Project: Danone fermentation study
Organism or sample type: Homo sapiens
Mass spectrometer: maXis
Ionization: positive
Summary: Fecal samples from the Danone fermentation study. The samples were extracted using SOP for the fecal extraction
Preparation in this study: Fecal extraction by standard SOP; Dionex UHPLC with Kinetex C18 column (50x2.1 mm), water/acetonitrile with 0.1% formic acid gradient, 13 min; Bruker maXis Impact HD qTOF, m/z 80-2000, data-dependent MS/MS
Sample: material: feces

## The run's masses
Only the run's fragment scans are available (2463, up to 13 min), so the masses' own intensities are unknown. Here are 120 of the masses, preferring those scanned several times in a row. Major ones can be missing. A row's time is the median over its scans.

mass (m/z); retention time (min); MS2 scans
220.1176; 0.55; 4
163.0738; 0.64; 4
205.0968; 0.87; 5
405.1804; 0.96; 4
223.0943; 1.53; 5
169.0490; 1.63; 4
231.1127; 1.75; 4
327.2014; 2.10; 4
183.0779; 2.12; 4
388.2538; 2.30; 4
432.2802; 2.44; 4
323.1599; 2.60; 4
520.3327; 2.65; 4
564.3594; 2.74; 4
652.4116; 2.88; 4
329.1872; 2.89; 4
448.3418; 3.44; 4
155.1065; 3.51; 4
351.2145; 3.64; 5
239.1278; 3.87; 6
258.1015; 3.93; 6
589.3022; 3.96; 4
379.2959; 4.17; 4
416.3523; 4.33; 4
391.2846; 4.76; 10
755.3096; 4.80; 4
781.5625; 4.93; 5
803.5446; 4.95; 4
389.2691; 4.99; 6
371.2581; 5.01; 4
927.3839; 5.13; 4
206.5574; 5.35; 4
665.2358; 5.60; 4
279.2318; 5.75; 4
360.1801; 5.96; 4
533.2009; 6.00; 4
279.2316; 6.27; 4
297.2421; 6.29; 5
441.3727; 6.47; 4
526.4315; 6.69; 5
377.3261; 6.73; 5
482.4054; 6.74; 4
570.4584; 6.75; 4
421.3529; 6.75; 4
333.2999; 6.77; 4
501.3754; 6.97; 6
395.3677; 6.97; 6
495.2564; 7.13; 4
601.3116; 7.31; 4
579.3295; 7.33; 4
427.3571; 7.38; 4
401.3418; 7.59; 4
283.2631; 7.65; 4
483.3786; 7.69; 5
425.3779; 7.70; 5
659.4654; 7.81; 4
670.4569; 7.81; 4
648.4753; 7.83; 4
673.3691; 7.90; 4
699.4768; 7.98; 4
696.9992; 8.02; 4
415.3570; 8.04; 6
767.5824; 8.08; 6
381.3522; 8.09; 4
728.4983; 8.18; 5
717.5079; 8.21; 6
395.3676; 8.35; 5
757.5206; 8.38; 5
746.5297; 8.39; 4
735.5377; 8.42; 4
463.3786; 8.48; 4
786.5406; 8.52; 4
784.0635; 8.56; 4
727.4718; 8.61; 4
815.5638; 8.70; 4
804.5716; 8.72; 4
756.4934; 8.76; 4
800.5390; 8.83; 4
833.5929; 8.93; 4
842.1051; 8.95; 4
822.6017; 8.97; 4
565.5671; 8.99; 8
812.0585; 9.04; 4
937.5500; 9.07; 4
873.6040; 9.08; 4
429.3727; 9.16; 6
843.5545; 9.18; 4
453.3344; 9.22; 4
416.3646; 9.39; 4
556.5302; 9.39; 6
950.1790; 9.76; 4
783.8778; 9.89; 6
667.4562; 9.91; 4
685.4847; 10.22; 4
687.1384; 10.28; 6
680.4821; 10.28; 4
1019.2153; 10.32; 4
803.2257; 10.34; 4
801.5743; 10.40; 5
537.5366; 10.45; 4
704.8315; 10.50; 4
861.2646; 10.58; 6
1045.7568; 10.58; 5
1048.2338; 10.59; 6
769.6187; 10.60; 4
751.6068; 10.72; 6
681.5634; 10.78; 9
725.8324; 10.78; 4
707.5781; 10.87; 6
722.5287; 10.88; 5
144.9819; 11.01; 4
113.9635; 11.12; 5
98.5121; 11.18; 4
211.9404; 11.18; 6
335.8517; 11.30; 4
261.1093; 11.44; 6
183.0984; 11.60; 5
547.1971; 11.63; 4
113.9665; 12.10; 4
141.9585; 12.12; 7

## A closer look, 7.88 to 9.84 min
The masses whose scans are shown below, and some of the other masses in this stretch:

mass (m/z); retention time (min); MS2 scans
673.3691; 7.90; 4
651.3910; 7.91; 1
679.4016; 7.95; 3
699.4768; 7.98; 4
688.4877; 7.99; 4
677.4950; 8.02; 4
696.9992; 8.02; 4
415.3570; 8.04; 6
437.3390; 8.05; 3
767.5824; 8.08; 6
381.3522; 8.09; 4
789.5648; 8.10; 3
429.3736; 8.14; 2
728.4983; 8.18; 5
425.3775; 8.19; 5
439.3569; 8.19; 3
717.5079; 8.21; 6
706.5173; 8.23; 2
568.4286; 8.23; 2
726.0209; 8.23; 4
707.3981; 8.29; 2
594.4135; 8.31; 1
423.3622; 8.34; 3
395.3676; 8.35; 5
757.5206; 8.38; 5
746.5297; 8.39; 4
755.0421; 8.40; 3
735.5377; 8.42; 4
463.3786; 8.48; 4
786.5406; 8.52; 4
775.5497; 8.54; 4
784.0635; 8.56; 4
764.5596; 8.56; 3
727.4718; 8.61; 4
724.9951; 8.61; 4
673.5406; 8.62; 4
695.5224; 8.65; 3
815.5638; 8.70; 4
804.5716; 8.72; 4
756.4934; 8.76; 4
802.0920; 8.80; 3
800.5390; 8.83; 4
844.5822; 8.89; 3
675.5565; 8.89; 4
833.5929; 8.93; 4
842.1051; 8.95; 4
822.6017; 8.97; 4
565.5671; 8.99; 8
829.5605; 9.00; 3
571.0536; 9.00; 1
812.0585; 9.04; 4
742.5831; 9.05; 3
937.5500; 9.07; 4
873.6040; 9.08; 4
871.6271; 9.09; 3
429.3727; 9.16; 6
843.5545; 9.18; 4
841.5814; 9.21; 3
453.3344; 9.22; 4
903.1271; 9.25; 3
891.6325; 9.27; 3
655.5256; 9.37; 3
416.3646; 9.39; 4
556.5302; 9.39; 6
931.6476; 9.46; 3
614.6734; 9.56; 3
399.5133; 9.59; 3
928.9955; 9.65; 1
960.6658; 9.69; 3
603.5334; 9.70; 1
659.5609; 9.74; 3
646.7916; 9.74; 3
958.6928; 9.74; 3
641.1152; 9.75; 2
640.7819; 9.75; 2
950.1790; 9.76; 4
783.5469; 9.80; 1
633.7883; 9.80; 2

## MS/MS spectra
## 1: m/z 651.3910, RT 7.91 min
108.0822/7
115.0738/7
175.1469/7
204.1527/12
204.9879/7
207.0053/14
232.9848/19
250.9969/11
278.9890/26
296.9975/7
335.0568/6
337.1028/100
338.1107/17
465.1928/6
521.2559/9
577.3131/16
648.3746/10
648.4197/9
Best ion formula, uncertain: C39H55O8+. This scan alone may not settle the call.

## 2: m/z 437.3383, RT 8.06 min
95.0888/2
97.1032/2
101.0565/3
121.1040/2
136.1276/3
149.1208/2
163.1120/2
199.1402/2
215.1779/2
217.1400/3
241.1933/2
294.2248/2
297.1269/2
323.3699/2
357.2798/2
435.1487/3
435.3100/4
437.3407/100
Ion formula C28H46NaO2+; adduct and structure open. This ion alone may not settle the call.

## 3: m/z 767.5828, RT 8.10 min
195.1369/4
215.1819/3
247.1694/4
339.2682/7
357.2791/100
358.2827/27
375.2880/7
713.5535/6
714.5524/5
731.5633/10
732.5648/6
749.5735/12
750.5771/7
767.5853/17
C48H79O7+; most likely C48H78O7 as [M+H]+. No structure assigned.
Chance of each structure for C48H78O7 [M+H]+: 12% CC(CCC(=O)OC1CCC2(C)C(C1)CC(O)C1C2CCC2(C)C(C(C)CCC(=O)O)CCC12)C1CCC2C3C(O)CC4CC(O)CCC4(C)C3CCC12C | 8% CC(CCC(=O)OC1CCC2(C)C(CCC3C2CC(O)C2(C)C(C(C)CCC(=O)O)CCC32)C1)C1CCC2C3CCC4CC(O)CCC4(C)C3CC(O)C12C | 3% CC(CCC(=O)O)C1CCC2C3C(O)CC4CC(OC(=O)CCC(C)C5CCC6C7CCC8CC(O)CCC8(C)C7CC(O)C56C)CCC4(C)C3CCC12C | 3% CC(CCC(=O)OC1CCC2(C)C(C1)CC(O)C1C2CCC2(C)C(C(C)CCC(=O)O)CCC12)C1CCC2C3CC(O)C4CC(O)CCC4(C)C3CCC12C | 3% CC(CCC(=O)OC1CC2CC(O)CCC2(C)C2CCC3(C)C(C(C)CCC(=O)O)CCC3C12)C1CCC2C3C(O)CC4CC(O)CCC4(C)C3CCC12C | 71% not listed
Assigned peaks: 767.5853 precursor | 749.5735 C48H77O6+ | 375.2880 C24H39O3+ | 357.2791 C24H37O2+ | 339.2682 C24H35O+ | 195.1369 C12H19O2+

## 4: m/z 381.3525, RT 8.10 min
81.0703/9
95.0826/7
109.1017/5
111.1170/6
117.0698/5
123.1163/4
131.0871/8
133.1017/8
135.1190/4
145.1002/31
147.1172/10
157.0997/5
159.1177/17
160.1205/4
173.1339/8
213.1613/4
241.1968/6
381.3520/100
Best ion formula, uncertain: C28H45+.
Assigned peaks: 381.3520 precursor | 147.1172 C11H15+ | 145.1002 C11H13+ | 133.1017 C10H13+ | 123.1163 C9H15+ | 117.0698 C9H9+ | 111.1170 C8H15+ | 109.1017 C8H13+ | 81.0703 C6H9+

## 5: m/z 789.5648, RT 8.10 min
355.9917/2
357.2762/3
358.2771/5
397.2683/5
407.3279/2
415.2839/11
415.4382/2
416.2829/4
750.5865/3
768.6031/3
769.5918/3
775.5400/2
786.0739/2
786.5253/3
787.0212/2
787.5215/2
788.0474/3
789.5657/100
Appears at about the same time as scan 3, and the two masses fit one molecule, C48H78O7, as [M+H]+ there and [M+Na]+ here. Tentatively CC(CCC(=O)O)C1CCC2C3C(O)CC4CC(OC(=O)CCC(C)C5CCC6C7CCC8CC(O)CCC8(C)C7CC(O)C56C)CCC4(C)C3CCC12C or a related isomer (C48H78O7, [M+Na]+).

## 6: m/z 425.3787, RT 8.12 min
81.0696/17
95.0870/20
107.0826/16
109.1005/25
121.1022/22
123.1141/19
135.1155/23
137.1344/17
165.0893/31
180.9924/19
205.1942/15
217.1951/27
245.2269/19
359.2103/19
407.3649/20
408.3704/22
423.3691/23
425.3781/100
Ion formula C30H49O+; adduct and structure open.

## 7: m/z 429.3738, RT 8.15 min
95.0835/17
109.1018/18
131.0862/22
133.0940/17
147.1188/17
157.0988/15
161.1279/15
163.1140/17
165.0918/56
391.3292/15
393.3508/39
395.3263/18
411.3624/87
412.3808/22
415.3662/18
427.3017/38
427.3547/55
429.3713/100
Best ion formula, uncertain: C29H49O2+.

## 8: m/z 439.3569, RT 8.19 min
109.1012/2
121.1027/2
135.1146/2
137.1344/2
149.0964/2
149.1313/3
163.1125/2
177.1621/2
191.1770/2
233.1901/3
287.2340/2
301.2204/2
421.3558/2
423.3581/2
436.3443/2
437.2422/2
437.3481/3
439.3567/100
Ion formula C30H47O2+; adduct and structure open.

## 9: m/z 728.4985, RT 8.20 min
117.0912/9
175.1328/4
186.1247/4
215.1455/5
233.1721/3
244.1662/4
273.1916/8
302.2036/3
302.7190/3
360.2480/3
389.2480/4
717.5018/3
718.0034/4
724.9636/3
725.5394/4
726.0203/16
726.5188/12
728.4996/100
Small ions: 117.0912 C6H13O2+.

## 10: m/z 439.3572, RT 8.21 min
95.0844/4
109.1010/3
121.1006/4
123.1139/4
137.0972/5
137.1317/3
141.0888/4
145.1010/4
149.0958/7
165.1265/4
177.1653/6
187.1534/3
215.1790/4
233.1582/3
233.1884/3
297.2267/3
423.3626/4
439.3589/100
Ion formula C30H47O2+; adduct and structure open.

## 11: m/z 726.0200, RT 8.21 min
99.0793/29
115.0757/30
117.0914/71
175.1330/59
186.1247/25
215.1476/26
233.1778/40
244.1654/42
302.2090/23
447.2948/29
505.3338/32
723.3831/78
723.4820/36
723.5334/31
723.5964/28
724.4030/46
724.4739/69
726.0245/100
Small ions: 117.0914 C6H13O2+, 115.0757 C6H11O2+.

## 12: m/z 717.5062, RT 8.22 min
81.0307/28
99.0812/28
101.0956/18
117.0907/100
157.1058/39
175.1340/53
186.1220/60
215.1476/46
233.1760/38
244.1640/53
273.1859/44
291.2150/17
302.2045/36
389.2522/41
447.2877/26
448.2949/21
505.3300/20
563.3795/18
Small ions: 117.0907 C6H13O2+.

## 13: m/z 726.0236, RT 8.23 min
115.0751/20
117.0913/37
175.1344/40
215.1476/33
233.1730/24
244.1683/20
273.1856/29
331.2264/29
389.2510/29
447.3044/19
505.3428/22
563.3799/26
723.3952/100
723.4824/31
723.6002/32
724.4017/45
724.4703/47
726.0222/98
Small ions: 117.0913 C6H13O2+, 115.0751 C6H11O2+.

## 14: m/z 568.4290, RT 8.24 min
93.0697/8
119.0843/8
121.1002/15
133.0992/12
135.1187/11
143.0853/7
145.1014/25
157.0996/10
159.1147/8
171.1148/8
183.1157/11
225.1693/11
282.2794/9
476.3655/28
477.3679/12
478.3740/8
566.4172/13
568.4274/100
Small ions: 145.1014 C11H13+, 143.0853 C11H11+, 93.0697 C7H9+.

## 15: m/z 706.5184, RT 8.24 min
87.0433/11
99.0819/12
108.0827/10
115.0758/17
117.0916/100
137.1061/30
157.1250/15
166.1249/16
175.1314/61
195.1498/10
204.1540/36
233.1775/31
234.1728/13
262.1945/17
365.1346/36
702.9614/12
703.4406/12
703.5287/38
Small ions: 115.0758 C6H11O2+, 87.0433 C4H7O2+.

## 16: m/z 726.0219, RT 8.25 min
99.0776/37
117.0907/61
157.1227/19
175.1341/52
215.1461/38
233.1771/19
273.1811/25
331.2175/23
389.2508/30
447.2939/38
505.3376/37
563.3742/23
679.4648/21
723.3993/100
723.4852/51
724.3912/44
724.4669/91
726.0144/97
Small ions: 157.1227 C9H17O2+, 117.0907 C6H13O2+.

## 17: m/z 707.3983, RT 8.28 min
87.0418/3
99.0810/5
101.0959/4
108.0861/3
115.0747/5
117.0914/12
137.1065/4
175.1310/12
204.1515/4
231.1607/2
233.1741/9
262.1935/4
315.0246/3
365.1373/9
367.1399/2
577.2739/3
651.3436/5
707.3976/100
Small ions: 137.1065 C8H13N2+, 117.0914 C6H13O2+, 101.0959 C6H13O+, 99.0810 C6H11O+.

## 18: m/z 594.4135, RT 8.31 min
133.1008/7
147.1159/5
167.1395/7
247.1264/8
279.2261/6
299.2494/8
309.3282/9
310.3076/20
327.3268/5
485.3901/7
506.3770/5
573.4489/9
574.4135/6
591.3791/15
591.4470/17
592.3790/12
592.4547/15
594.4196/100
Small ions: 147.1159 C11H15+, 133.1008 C10H13+.

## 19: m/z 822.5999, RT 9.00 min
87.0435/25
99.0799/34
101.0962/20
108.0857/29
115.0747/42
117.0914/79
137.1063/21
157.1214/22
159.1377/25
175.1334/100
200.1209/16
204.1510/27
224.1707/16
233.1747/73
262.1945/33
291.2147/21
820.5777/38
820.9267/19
Small ions: 159.1377 C9H19O2+, 117.0914 C6H13O2+, 101.0962 C6H13O+, 87.0435 C4H7O2+.

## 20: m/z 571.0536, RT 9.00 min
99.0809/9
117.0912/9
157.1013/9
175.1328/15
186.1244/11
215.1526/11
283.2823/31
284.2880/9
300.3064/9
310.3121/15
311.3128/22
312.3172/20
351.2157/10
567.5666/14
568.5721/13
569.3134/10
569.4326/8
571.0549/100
Small ions: 157.1013 C12H13+, 117.0912 C6H13O2+, 99.0809 C6H11O+.

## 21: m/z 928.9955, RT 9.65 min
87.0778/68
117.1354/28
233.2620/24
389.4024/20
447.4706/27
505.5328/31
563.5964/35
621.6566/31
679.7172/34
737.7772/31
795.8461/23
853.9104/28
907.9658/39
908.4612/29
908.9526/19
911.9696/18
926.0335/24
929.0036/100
Neutral losses: NH3 to 911.9696.

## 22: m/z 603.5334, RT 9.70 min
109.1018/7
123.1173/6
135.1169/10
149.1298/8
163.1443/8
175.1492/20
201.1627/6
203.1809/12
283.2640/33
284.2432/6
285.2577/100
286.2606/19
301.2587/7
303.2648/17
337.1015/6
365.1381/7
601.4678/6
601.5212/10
Small ions: 135.1169 C10H15+, 123.1173 C9H15+.

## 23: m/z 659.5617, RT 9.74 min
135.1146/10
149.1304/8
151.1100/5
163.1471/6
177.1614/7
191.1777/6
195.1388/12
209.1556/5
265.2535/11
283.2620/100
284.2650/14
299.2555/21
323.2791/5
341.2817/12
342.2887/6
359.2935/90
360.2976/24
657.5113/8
Best ion formula, uncertain: C42H75O5+. This scan alone may not settle the call.
Assigned peaks: 359.2935 C24H39O2+ | 283.2620 C18H35O2+ | 163.1471 C12H19+

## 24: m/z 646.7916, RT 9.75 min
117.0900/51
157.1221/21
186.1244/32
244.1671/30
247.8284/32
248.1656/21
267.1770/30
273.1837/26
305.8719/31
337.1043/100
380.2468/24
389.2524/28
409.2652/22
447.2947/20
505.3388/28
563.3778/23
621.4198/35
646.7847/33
Small ions: 157.1221 C9H17O2+.

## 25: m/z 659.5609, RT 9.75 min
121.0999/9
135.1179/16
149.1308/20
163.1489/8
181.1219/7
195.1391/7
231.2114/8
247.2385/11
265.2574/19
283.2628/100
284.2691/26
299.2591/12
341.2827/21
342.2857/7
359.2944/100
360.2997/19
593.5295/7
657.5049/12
C42H75O5+; most likely C42H74O5 as [M+H]+. No structure assigned. Likely class: Steroids and steroid derivatives.
Assigned peaks: 593.5295 C41H69O2+ | 359.2944 C24H39O2+ | 341.2827 C24H37O+ | 283.2628 C18H35O2+ | 231.2114 C17H27+ | 181.1219 C11H17O2+

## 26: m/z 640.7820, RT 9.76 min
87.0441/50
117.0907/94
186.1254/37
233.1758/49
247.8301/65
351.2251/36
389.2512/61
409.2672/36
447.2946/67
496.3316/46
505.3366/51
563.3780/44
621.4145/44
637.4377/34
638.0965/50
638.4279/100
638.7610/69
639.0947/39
Small ions: 117.0907 C6H13O2+, 87.0441 C4H7O2+.

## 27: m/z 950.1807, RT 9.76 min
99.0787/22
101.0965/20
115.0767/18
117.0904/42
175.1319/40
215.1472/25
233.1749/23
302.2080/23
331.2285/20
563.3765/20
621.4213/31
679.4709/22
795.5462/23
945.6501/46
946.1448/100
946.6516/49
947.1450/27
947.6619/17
Small ions: 101.0965 C6H13O+.

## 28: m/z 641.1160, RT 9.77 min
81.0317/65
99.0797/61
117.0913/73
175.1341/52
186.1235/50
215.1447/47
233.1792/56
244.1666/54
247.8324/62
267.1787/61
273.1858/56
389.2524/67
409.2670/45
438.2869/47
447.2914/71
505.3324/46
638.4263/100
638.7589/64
Best ion formula, uncertain: C30H25O16+. This scan alone may not settle the call. Much of the strong signal is not assigned to this ion.

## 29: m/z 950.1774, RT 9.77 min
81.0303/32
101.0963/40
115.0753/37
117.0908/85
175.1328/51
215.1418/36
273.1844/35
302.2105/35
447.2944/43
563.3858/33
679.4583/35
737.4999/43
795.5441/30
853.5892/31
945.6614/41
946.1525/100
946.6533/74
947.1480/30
Small ions: 117.0908 C6H13O2+, 115.0753 C6H11O2+, 101.0963 C6H13O+.

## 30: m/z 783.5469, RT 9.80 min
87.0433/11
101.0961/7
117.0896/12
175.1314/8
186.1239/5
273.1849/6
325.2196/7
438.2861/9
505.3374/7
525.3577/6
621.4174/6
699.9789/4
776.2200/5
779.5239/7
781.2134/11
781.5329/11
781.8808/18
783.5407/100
Small ions: 101.0961 C6H13O+, 87.0433 C4H7O2+.

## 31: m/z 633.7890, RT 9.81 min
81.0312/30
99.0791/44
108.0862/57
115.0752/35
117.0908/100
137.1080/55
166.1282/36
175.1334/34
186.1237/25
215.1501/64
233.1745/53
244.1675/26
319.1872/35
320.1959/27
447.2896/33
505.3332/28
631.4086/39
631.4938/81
Small ions: 117.0908 C6H13O2+, 115.0752 C6H11O2+.

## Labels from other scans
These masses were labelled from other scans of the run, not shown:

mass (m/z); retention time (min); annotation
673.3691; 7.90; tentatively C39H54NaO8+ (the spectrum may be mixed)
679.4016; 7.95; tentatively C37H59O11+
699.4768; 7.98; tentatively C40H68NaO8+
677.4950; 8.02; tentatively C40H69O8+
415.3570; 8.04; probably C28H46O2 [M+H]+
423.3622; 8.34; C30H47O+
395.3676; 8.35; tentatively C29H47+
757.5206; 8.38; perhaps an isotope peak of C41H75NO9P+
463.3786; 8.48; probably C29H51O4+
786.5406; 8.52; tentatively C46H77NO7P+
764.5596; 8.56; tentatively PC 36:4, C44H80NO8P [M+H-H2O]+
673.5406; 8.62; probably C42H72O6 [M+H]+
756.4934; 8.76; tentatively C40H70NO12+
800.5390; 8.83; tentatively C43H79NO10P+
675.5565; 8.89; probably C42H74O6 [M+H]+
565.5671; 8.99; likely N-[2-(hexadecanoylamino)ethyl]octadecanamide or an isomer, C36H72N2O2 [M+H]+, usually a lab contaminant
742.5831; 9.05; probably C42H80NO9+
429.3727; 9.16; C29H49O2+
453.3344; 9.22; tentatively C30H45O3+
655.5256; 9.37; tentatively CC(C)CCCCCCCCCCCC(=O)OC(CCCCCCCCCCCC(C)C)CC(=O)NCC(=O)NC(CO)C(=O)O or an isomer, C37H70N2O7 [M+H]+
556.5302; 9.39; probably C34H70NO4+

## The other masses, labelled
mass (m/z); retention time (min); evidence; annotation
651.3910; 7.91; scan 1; tentatively C39H55O8+
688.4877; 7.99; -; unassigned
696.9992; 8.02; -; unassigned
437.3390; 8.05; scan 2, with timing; probably [M+Na]+ of the molecule that gives 415.3570 (C28H46O2)
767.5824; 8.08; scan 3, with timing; probably [M+H]+ of the molecule that gives 789.5648 (C48H78O7)
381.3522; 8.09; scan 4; tentatively C28H45+
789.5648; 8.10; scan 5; tentatively CC(CCC(=O)O)C1CCC2C3C(O)CC4CC(OC(=O)CCC(C)C5CCC6C7CCC8CC(O)CCC8(C)C7CC(O)C56C)CCC4(C)C3CCC12C or an isomer, C48H78O7 [M+Na]+
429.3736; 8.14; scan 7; tentatively C29H49O2+
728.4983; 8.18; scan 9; unassigned
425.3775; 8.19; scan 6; probably C30H49O+
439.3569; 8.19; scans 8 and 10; probably C30H47O2+
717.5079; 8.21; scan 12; unassigned
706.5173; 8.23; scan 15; unassigned
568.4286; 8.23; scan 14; unassigned
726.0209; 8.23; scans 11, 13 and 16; unassigned
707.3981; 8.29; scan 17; unassigned
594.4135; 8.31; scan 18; unassigned
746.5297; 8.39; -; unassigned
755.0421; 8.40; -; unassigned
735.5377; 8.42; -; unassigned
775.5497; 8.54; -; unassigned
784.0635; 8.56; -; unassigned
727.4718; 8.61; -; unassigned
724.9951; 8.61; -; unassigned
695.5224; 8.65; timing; probably [M+Na]+ of the molecule that gives 673.5406 (C42H72O6)
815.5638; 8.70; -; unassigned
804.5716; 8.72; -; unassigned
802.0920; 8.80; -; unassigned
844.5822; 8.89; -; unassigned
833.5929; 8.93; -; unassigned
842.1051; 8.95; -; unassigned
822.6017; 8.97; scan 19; unassigned
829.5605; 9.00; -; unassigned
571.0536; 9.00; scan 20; unassigned
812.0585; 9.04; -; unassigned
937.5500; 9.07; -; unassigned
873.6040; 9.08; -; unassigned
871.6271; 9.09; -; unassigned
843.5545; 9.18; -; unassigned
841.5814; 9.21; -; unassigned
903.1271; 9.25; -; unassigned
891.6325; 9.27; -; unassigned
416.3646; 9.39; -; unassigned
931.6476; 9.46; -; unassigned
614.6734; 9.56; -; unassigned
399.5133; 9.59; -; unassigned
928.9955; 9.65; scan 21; unassigned
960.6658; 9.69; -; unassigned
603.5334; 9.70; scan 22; unassigned
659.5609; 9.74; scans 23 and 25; probably C42H74O5 [M+H]+
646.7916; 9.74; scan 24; unassigned
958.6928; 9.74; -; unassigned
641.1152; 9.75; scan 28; tentatively C30H25O16+ (the spectrum may be mixed)
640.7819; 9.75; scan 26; unassigned
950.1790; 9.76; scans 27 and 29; unassigned
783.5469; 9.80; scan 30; unassigned
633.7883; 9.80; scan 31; unassigned

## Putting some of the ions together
- At 8.04 min, 2 masses probably come from one molecule, C28H46O2: 415.3570 [M+H]+ and 437.3390 [M+Na]+.
- At 8.10 min, 2 masses probably come from one molecule, tentatively CC(CCC(=O)O)C1CCC2C3C(O)CC4CC(OC(=O)CCC(C)C5CCC6C7CCC8CC(O)CCC8(C)C7CC(O)C56C)CCC4(C)C3CCC12C or an isomer (C48H78O7): 789.5648 [M+Na]+ and 767.5824 [M+H]+.
- At 8.62 min, 2 masses probably come from one molecule, C42H72O6: 673.5406 [M+H]+ and 695.5224 [M+Na]+.